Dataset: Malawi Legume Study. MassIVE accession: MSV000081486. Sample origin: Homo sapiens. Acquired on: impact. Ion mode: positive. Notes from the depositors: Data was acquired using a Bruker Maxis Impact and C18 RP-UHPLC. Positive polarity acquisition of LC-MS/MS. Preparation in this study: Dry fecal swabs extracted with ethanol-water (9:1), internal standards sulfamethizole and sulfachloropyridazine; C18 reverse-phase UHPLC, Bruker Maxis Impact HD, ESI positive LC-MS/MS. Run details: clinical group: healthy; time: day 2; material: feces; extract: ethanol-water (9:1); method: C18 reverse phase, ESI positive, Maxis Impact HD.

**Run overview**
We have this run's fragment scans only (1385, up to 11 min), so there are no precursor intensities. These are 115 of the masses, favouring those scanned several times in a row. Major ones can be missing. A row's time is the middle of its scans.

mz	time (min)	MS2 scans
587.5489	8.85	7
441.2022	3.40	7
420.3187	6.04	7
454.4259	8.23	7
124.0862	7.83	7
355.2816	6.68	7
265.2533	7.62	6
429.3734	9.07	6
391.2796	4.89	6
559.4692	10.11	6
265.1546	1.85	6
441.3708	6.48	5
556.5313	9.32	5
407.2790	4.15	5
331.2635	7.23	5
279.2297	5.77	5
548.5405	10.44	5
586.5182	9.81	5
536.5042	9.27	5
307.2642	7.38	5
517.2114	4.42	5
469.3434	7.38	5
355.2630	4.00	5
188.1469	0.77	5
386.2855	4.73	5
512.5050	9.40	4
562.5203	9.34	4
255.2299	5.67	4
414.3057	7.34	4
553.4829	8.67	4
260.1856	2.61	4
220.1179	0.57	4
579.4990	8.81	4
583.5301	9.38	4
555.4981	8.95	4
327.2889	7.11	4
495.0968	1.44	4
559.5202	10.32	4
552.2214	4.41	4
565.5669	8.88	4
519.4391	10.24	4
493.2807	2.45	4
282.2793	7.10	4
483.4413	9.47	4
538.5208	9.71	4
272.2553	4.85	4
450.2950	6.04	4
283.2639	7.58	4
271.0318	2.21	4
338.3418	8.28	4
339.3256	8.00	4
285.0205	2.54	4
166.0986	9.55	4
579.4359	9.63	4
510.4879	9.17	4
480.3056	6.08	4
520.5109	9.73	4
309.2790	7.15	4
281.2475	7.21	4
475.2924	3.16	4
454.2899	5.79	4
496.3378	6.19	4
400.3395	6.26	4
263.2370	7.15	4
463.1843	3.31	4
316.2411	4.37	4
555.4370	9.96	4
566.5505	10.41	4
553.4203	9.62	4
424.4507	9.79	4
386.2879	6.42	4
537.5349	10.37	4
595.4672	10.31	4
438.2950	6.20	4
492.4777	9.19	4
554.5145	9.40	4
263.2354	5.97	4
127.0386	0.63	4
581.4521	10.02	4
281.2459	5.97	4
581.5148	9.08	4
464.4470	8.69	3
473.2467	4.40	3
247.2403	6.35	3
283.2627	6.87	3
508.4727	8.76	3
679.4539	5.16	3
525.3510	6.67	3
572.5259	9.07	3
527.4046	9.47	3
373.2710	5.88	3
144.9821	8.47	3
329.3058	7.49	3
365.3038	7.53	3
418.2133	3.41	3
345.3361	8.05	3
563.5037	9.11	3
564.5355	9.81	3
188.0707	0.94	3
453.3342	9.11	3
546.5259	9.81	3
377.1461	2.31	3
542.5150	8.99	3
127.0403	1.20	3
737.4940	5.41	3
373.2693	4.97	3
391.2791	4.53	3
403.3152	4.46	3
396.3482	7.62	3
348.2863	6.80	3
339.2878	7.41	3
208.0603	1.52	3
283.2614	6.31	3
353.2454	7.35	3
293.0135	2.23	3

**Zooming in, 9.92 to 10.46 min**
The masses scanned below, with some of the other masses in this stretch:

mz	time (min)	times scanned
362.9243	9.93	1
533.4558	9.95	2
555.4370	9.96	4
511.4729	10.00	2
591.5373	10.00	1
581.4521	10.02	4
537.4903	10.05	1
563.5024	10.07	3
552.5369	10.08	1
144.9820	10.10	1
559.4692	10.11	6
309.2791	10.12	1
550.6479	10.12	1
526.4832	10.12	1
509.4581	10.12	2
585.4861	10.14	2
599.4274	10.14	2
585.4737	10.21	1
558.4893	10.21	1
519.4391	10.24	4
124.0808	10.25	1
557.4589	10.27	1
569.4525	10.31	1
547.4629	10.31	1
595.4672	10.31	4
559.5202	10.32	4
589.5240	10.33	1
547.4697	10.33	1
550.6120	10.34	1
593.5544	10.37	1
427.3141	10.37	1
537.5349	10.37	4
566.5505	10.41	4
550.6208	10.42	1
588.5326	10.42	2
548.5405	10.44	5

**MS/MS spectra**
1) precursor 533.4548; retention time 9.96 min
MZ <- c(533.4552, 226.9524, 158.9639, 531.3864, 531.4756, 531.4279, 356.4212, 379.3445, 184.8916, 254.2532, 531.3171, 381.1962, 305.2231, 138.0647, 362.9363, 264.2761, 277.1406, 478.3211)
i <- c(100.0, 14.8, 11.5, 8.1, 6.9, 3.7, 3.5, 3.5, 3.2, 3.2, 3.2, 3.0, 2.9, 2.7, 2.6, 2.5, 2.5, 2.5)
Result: The ion is C32H62NaO4+. Another ion of the same compound would help confirm this.

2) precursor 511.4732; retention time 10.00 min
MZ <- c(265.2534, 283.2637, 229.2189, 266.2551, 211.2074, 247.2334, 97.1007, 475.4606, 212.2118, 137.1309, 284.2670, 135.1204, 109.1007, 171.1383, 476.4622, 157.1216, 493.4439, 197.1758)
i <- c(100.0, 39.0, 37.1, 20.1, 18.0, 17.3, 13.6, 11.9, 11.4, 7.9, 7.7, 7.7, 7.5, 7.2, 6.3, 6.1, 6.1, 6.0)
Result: The ion is C32H63O4+. Class: Fatty Acyls. A better scan would help confirm this.
Peak formulas, by exact mass: 97.1007 C7H13+ | 109.1007 C8H13+ | 137.1309 C10H17+ | 157.1216 C9H17O2+ | 171.1383 C10H19O2+ | 265.2534 C18H33O+ | 283.2637 C18H35O2+

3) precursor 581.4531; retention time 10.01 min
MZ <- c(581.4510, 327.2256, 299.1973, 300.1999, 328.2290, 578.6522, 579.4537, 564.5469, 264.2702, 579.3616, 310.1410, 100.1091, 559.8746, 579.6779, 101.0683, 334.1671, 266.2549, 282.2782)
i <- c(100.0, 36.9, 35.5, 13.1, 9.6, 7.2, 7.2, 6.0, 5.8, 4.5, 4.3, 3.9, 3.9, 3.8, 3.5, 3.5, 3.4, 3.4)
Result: Tentative composition C36H62NaO4+. A better scan would help confirm this.

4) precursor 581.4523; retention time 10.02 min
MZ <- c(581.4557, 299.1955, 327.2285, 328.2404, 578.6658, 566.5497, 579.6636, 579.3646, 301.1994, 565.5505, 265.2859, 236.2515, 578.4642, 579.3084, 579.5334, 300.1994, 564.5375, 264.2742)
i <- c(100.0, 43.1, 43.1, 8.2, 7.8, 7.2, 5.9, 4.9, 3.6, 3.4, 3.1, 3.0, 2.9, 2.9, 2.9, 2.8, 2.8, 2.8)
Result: Tentative composition C36H62NaO4+. A better scan would help confirm this.
Possible structures for C36H62O4 [M+Na]+ (probability): CCCCCC=CCC=CCC=CCC=CCCCC(=O)OC(CCCCCCCCCCCCC)CC(=O)O 0.05 | CCCCCC=CCC=CCC=CCC=CCCCC(=O)OC(CCCCCCCCCCCCCC)C(=O)O 0.05 | CCCCCC=CCC=CCC=CCC=CCCCC(=O)OC(CCCCCCCC)CCCCCCC(=O)O 0.04 | CCCCCC=CCC=CCC=CCC=CCCCC(=O)OC(CCCCCCCCC)CCCCCC(=O)O 0.03 | CCCCCC=CCC=CCC=CCC=CCCCC(=O)OC(CCCCC)CCCCCCCCCC(=O)O 0.03 | other 0.80
Peak formulas, by exact mass: 299.1955 C18H28NaO2+ | 581.4557 C36H62NaO4+ precursor

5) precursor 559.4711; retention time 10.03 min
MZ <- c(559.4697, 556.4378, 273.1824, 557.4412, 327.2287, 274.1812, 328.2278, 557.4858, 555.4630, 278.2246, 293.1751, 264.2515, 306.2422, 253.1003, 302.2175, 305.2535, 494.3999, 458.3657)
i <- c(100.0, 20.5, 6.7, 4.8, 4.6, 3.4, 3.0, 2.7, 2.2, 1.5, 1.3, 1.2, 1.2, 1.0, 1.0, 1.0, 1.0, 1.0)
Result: Tentative composition C36H63O4+. A better scan would help confirm this.

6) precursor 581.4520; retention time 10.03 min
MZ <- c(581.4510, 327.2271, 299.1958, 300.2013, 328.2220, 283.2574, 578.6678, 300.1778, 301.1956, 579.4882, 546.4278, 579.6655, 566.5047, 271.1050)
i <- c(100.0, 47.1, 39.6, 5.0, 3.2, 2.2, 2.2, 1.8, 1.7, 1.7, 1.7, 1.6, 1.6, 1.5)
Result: C36H62NaO4+; most likely C36H62O4 as [M+Na]+. No structure assigned.
Possible structures for C36H62O4 [M+Na]+ (probability): CCCCCC=CCC=CCC=CCC=CCCCC(=O)OC(CCCCCCCCCCCCC)CC(=O)O 0.08 | CCCCCC=CCC=CCC=CCC=CCCCC(=O)OC(CCCCCCCCCCCCCC)C(=O)O 0.07 | CCCCCC=CCC=CCC=CCC=CCCCC(=O)OC(CCCCCCCC)CCCCCCC(=O)O 0.06 | CCCCCC=CCC=CCC=CCC=CCCCC(=O)OC(CCCCCCCCC)CCCCCC(=O)O 0.05 | CCCCCC=CCC=CCC=CCC=CCCCC(=O)OC(CCCCC)CCCCCCCCCC(=O)O 0.05 | other 0.69
Peak formulas, by exact mass: 299.1958 C18H28NaO2+ | 327.2271 C20H32NaO2+ | 581.4510 C36H62NaO4+ precursor

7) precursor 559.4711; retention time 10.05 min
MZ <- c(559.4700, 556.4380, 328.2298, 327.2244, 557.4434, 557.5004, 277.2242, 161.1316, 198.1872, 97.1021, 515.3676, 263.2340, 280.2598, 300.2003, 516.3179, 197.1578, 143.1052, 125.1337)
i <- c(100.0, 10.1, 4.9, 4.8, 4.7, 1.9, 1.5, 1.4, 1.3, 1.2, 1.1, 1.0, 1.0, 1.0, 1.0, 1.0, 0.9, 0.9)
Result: Tentative composition C36H63O4+. A better scan would help confirm this.

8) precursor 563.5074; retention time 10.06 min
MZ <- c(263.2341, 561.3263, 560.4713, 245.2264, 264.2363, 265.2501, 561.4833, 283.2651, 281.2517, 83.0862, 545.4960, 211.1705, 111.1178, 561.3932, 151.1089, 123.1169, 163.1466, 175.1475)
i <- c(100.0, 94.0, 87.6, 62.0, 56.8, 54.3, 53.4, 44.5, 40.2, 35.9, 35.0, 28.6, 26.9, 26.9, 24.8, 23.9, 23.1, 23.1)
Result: Tentative composition C36H67O4+. A better scan would help confirm this.

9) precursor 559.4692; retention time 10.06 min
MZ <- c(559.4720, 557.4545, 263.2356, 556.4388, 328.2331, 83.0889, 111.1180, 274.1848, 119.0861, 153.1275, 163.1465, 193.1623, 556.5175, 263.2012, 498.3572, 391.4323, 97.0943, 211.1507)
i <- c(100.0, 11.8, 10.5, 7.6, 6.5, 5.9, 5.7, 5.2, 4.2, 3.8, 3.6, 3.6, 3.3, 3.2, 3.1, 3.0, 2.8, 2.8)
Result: Tentative composition C36H63O4+. A better scan would help confirm this.

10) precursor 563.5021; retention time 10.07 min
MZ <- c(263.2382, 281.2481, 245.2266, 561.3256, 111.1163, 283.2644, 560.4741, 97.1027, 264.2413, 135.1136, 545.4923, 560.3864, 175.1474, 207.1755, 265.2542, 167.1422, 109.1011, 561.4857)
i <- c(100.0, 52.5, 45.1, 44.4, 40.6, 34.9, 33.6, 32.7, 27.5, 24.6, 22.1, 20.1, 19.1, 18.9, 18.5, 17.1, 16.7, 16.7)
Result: The ion is C36H67O4+. Class: Fatty Acyls.
Peak formulas, by exact mass: 109.1011 C8H13+ | 111.1163 C8H15+ | 167.1422 C11H19O+ | 175.1474 C13H19+ | 207.1755 C14H23O+ | 245.2266 C18H29+ | 263.2382 C18H31O+ | 281.2481 C18H33O2+ | 283.2644 C18H35O2+ | 545.4923 C36H65O3+ (loss of H2O)

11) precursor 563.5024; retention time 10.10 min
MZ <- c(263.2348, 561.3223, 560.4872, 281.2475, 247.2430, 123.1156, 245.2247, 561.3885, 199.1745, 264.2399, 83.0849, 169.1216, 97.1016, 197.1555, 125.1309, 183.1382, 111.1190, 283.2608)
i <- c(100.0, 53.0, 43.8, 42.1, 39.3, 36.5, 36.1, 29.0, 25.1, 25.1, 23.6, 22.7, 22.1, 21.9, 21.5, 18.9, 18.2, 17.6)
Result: Tentative composition C36H67O4+. Class: Fatty Acyls.
Peak formulas, by exact mass: 83.0849 C6H11+ | 97.1016 C7H13+ | 123.1156 C9H15+ | 125.1309 C9H17+ | 169.1216 C10H17O2+ | 183.1382 C11H19O2+ | 245.2247 C18H29+ | 247.2430 C18H31+ | 263.2348 C18H31O+ | 281.2475 C18H33O2+ | 283.2608 C18H35O2+

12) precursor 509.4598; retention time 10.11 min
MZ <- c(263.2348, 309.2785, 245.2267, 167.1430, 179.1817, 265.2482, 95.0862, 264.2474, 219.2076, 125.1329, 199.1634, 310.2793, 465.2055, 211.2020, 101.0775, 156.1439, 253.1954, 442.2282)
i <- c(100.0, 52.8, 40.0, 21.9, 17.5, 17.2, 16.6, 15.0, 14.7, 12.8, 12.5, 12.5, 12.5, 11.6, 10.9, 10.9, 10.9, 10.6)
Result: Tentative composition C32H61O4+. A better scan would help confirm this.
Peak formulas, by exact mass: 95.0862 C7H11+ | 125.1329 C9H17+ | 167.1430 C11H19O+ | 245.2267 C18H29+ | 253.1954 C19H25+ | 263.2348 C18H31O+ | 309.2785 C20H37O2+

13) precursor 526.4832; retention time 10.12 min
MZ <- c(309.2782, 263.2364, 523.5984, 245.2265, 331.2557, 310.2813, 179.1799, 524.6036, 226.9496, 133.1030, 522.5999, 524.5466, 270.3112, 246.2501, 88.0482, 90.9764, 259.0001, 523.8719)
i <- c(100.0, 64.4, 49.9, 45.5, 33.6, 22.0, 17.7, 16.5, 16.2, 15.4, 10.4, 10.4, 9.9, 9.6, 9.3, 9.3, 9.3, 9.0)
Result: Tentative composition C32H64NO4+.
Peak formulas, by exact mass: 179.1799 C13H23+ | 245.2265 C18H29+ | 263.2364 C18H31O+ | 309.2782 C20H37O2+

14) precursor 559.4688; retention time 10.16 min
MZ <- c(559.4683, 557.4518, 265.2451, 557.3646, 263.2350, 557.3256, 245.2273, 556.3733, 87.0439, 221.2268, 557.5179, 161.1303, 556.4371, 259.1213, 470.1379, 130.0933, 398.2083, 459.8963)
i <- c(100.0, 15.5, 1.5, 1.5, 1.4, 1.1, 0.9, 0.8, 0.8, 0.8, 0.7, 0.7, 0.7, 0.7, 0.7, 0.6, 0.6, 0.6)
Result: Tentative composition C36H63O4+. A better scan would help confirm this.

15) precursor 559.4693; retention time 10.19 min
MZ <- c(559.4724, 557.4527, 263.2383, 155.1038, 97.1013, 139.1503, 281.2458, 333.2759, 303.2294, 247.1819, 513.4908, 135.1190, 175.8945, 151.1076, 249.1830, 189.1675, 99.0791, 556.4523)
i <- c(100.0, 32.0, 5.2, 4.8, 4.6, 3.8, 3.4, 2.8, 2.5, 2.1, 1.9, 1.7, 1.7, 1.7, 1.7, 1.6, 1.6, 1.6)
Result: Tentative composition C36H63O4+. A better scan would help confirm this.

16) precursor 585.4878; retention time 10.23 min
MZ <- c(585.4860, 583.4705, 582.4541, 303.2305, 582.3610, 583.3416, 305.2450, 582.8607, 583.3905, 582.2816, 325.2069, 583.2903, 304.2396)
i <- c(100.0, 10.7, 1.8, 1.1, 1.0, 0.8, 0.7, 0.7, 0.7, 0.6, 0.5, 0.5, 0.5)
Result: Tentative composition C36H66NaO4+. Another ion of the same compound would help confirm this.

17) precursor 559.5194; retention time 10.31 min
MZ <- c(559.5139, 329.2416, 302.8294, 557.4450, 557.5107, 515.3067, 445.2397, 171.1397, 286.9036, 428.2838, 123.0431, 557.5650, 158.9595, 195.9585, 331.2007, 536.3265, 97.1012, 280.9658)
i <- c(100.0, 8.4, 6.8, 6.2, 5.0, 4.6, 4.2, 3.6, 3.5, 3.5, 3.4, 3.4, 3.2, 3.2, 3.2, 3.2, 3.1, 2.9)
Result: Tentative composition C34H68N2NaO2+. Another ion of the same compound would help confirm this.

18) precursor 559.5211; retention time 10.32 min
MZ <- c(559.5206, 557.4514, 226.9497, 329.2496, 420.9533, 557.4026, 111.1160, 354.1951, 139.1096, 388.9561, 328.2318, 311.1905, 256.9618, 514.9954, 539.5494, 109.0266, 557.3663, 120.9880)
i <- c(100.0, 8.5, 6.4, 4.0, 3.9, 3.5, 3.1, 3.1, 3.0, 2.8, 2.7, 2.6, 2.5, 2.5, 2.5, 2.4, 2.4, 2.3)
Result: Tentative composition C34H68N2NaO2+. Another ion of the same compound would help confirm this.

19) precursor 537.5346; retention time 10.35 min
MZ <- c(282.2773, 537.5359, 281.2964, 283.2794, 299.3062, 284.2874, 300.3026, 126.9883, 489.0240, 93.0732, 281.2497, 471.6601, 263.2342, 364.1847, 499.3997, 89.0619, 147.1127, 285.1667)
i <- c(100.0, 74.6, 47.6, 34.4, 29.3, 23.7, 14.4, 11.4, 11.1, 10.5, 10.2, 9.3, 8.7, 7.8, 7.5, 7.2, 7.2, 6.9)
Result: Tentative composition C34H69N2O2+. Class: Fatty Acyls.
Possible structures for C34H68N2O2 [M+H]+ (probability): N-[2-(hexadecanoylamino)ethyl]hexadecanamide, CCCCCCCCCCCCCCCC(=O)NCCNC(=O)CCCCCCCCCCCCCCC 0.39 | 2-hexyl-N-[2-(2-hexyldecanoylamino)ethyl]decanamide, CCCCCCCCC(CCCCCC)C(=O)NCCNC(=O)C(CCCCCC)CCCCCCCC 0.05 | other 0.56
Peak formulas, by exact mass: 147.1127 C6H15N2O2+ | 263.2342 C18H31O+ | 281.2964 C18H37N2+ | 282.2773 C18H36NO+ | 299.3062 C18H39N2O+ | 537.5359 C34H69N2O2+ precursor

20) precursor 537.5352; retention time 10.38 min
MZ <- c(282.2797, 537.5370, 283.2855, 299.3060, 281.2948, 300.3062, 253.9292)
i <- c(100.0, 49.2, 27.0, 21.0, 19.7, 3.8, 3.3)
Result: [M+H]+ of C34H68N2O2; a weak lead is N-[2-(hexadecanoylamino)ethyl]hexadecanamide, CCCCCCCCCCCCCCCC(=O)NCCNC(=O)CCCCCCCCCCCCCCC or something close to it. Class: Fatty Acyls.
Peak formulas, by exact mass: 281.2948 C18H37N2+ | 282.2797 C18H36NO+ | 299.3060 C18H39N2O+ | 537.5370 C34H69N2O2+ precursor

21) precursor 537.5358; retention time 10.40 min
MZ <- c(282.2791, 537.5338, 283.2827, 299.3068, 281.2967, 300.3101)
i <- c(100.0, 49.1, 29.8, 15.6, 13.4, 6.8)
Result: [M+H]+ of C34H68N2O2; a weak lead is N-[2-(hexadecanoylamino)ethyl]hexadecanamide, CCCCCCCCCCCCCCCC(=O)NCCNC(=O)CCCCCCCCCCCCCCC or something close to it. Class: Fatty Acyls.
Peak formulas, by exact mass: 281.2967 C18H37N2+ | 282.2791 C18H36NO+ | 299.3068 C18H39N2O+ | 537.5338 C34H69N2O2+ precursor

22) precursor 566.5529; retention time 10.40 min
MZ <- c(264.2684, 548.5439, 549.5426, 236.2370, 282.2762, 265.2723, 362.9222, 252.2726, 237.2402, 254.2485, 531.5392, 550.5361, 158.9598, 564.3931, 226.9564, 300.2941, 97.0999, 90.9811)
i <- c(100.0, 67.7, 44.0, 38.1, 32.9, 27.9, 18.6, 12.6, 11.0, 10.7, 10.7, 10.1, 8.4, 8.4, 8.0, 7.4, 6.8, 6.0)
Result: Level 3: Cer 36:1;O2 | C36H71NO3 | [M+H]+.
Peak formulas, by exact mass: 97.0999 C7H13+ | 236.2370 C16H30N+ | 254.2485 C16H32NO+ | 264.2684 C18H34N+ | 282.2762 C18H36NO+

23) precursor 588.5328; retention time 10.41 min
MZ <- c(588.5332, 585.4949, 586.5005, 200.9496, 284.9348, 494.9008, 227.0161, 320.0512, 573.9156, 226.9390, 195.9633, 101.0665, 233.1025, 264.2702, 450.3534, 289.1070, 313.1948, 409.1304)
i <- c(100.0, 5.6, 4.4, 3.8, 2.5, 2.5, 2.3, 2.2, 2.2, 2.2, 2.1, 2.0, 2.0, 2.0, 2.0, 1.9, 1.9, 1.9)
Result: Elutes with scan 22, and the two masses fit one molecule, C36H71NO3, as [M+H]+ there and [M+Na]+ here. Going by this scan only: Tentative composition C38H70NO3+. A better scan would help confirm this.

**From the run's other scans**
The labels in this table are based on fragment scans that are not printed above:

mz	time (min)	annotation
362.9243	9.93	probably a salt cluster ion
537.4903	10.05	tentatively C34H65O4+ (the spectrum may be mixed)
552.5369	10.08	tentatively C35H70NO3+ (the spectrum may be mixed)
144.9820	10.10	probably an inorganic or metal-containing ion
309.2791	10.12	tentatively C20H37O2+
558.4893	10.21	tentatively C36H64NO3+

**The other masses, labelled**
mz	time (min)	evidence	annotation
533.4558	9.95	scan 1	probably C32H62NaO4+
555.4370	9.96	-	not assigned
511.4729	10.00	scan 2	probably C32H63O4+
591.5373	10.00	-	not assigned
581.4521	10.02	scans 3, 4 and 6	probably C36H62O4 [M+Na]+
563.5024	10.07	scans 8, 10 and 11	tentatively C36H67O4+
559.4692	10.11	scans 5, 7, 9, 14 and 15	tentatively C36H63O4+
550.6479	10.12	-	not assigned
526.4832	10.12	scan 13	tentatively C32H64NO4+
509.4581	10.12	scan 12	tentatively C32H61O4+
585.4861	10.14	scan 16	tentatively C36H66NaO4+
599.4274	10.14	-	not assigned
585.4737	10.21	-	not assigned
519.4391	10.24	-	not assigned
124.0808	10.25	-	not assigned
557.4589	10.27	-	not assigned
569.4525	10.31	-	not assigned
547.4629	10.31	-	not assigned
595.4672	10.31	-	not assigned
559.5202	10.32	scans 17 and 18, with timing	probably [M+Na]+ of the molecule that gives 537.5349 (tentatively N-[2-(hexadecanoylamino)ethyl]hexadecanamide or an isomer), usually a lab contaminant
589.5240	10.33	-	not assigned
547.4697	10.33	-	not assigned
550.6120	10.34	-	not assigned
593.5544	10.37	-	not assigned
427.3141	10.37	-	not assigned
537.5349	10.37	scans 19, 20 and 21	tentatively N-[2-(hexadecanoylamino)ethyl]hexadecanamide or an isomer, C34H68N2O2 [M+H]+, usually a lab contaminant
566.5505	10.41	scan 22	Cer 36:1;O2, C36H71NO3 [M+H]+
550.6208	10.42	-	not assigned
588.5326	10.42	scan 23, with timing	tentatively C38H70NO3+, though it may just be [M+Na]+ of the molecule that gives 566.5505 (Cer 36:1;O2)
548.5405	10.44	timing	probably [M+H-H2O]+ of the molecule that gives 566.5505 (Cer 36:1;O2)

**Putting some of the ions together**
- At 10.37 min, 2 masses probably come from one molecule, tentatively N-[2-(hexadecanoylamino)ethyl]hexadecanamide or an isomer (C34H68N2O2), usually a lab contaminant: 537.5349 [M+H]+ and 559.5202 [M+Na]+.
- At 10.41 min, 2 masses probably come from one molecule, Cer 36:1;O2 (C36H71NO3): 566.5505 [M+H]+ and 548.5405 [M+H-H2O]+.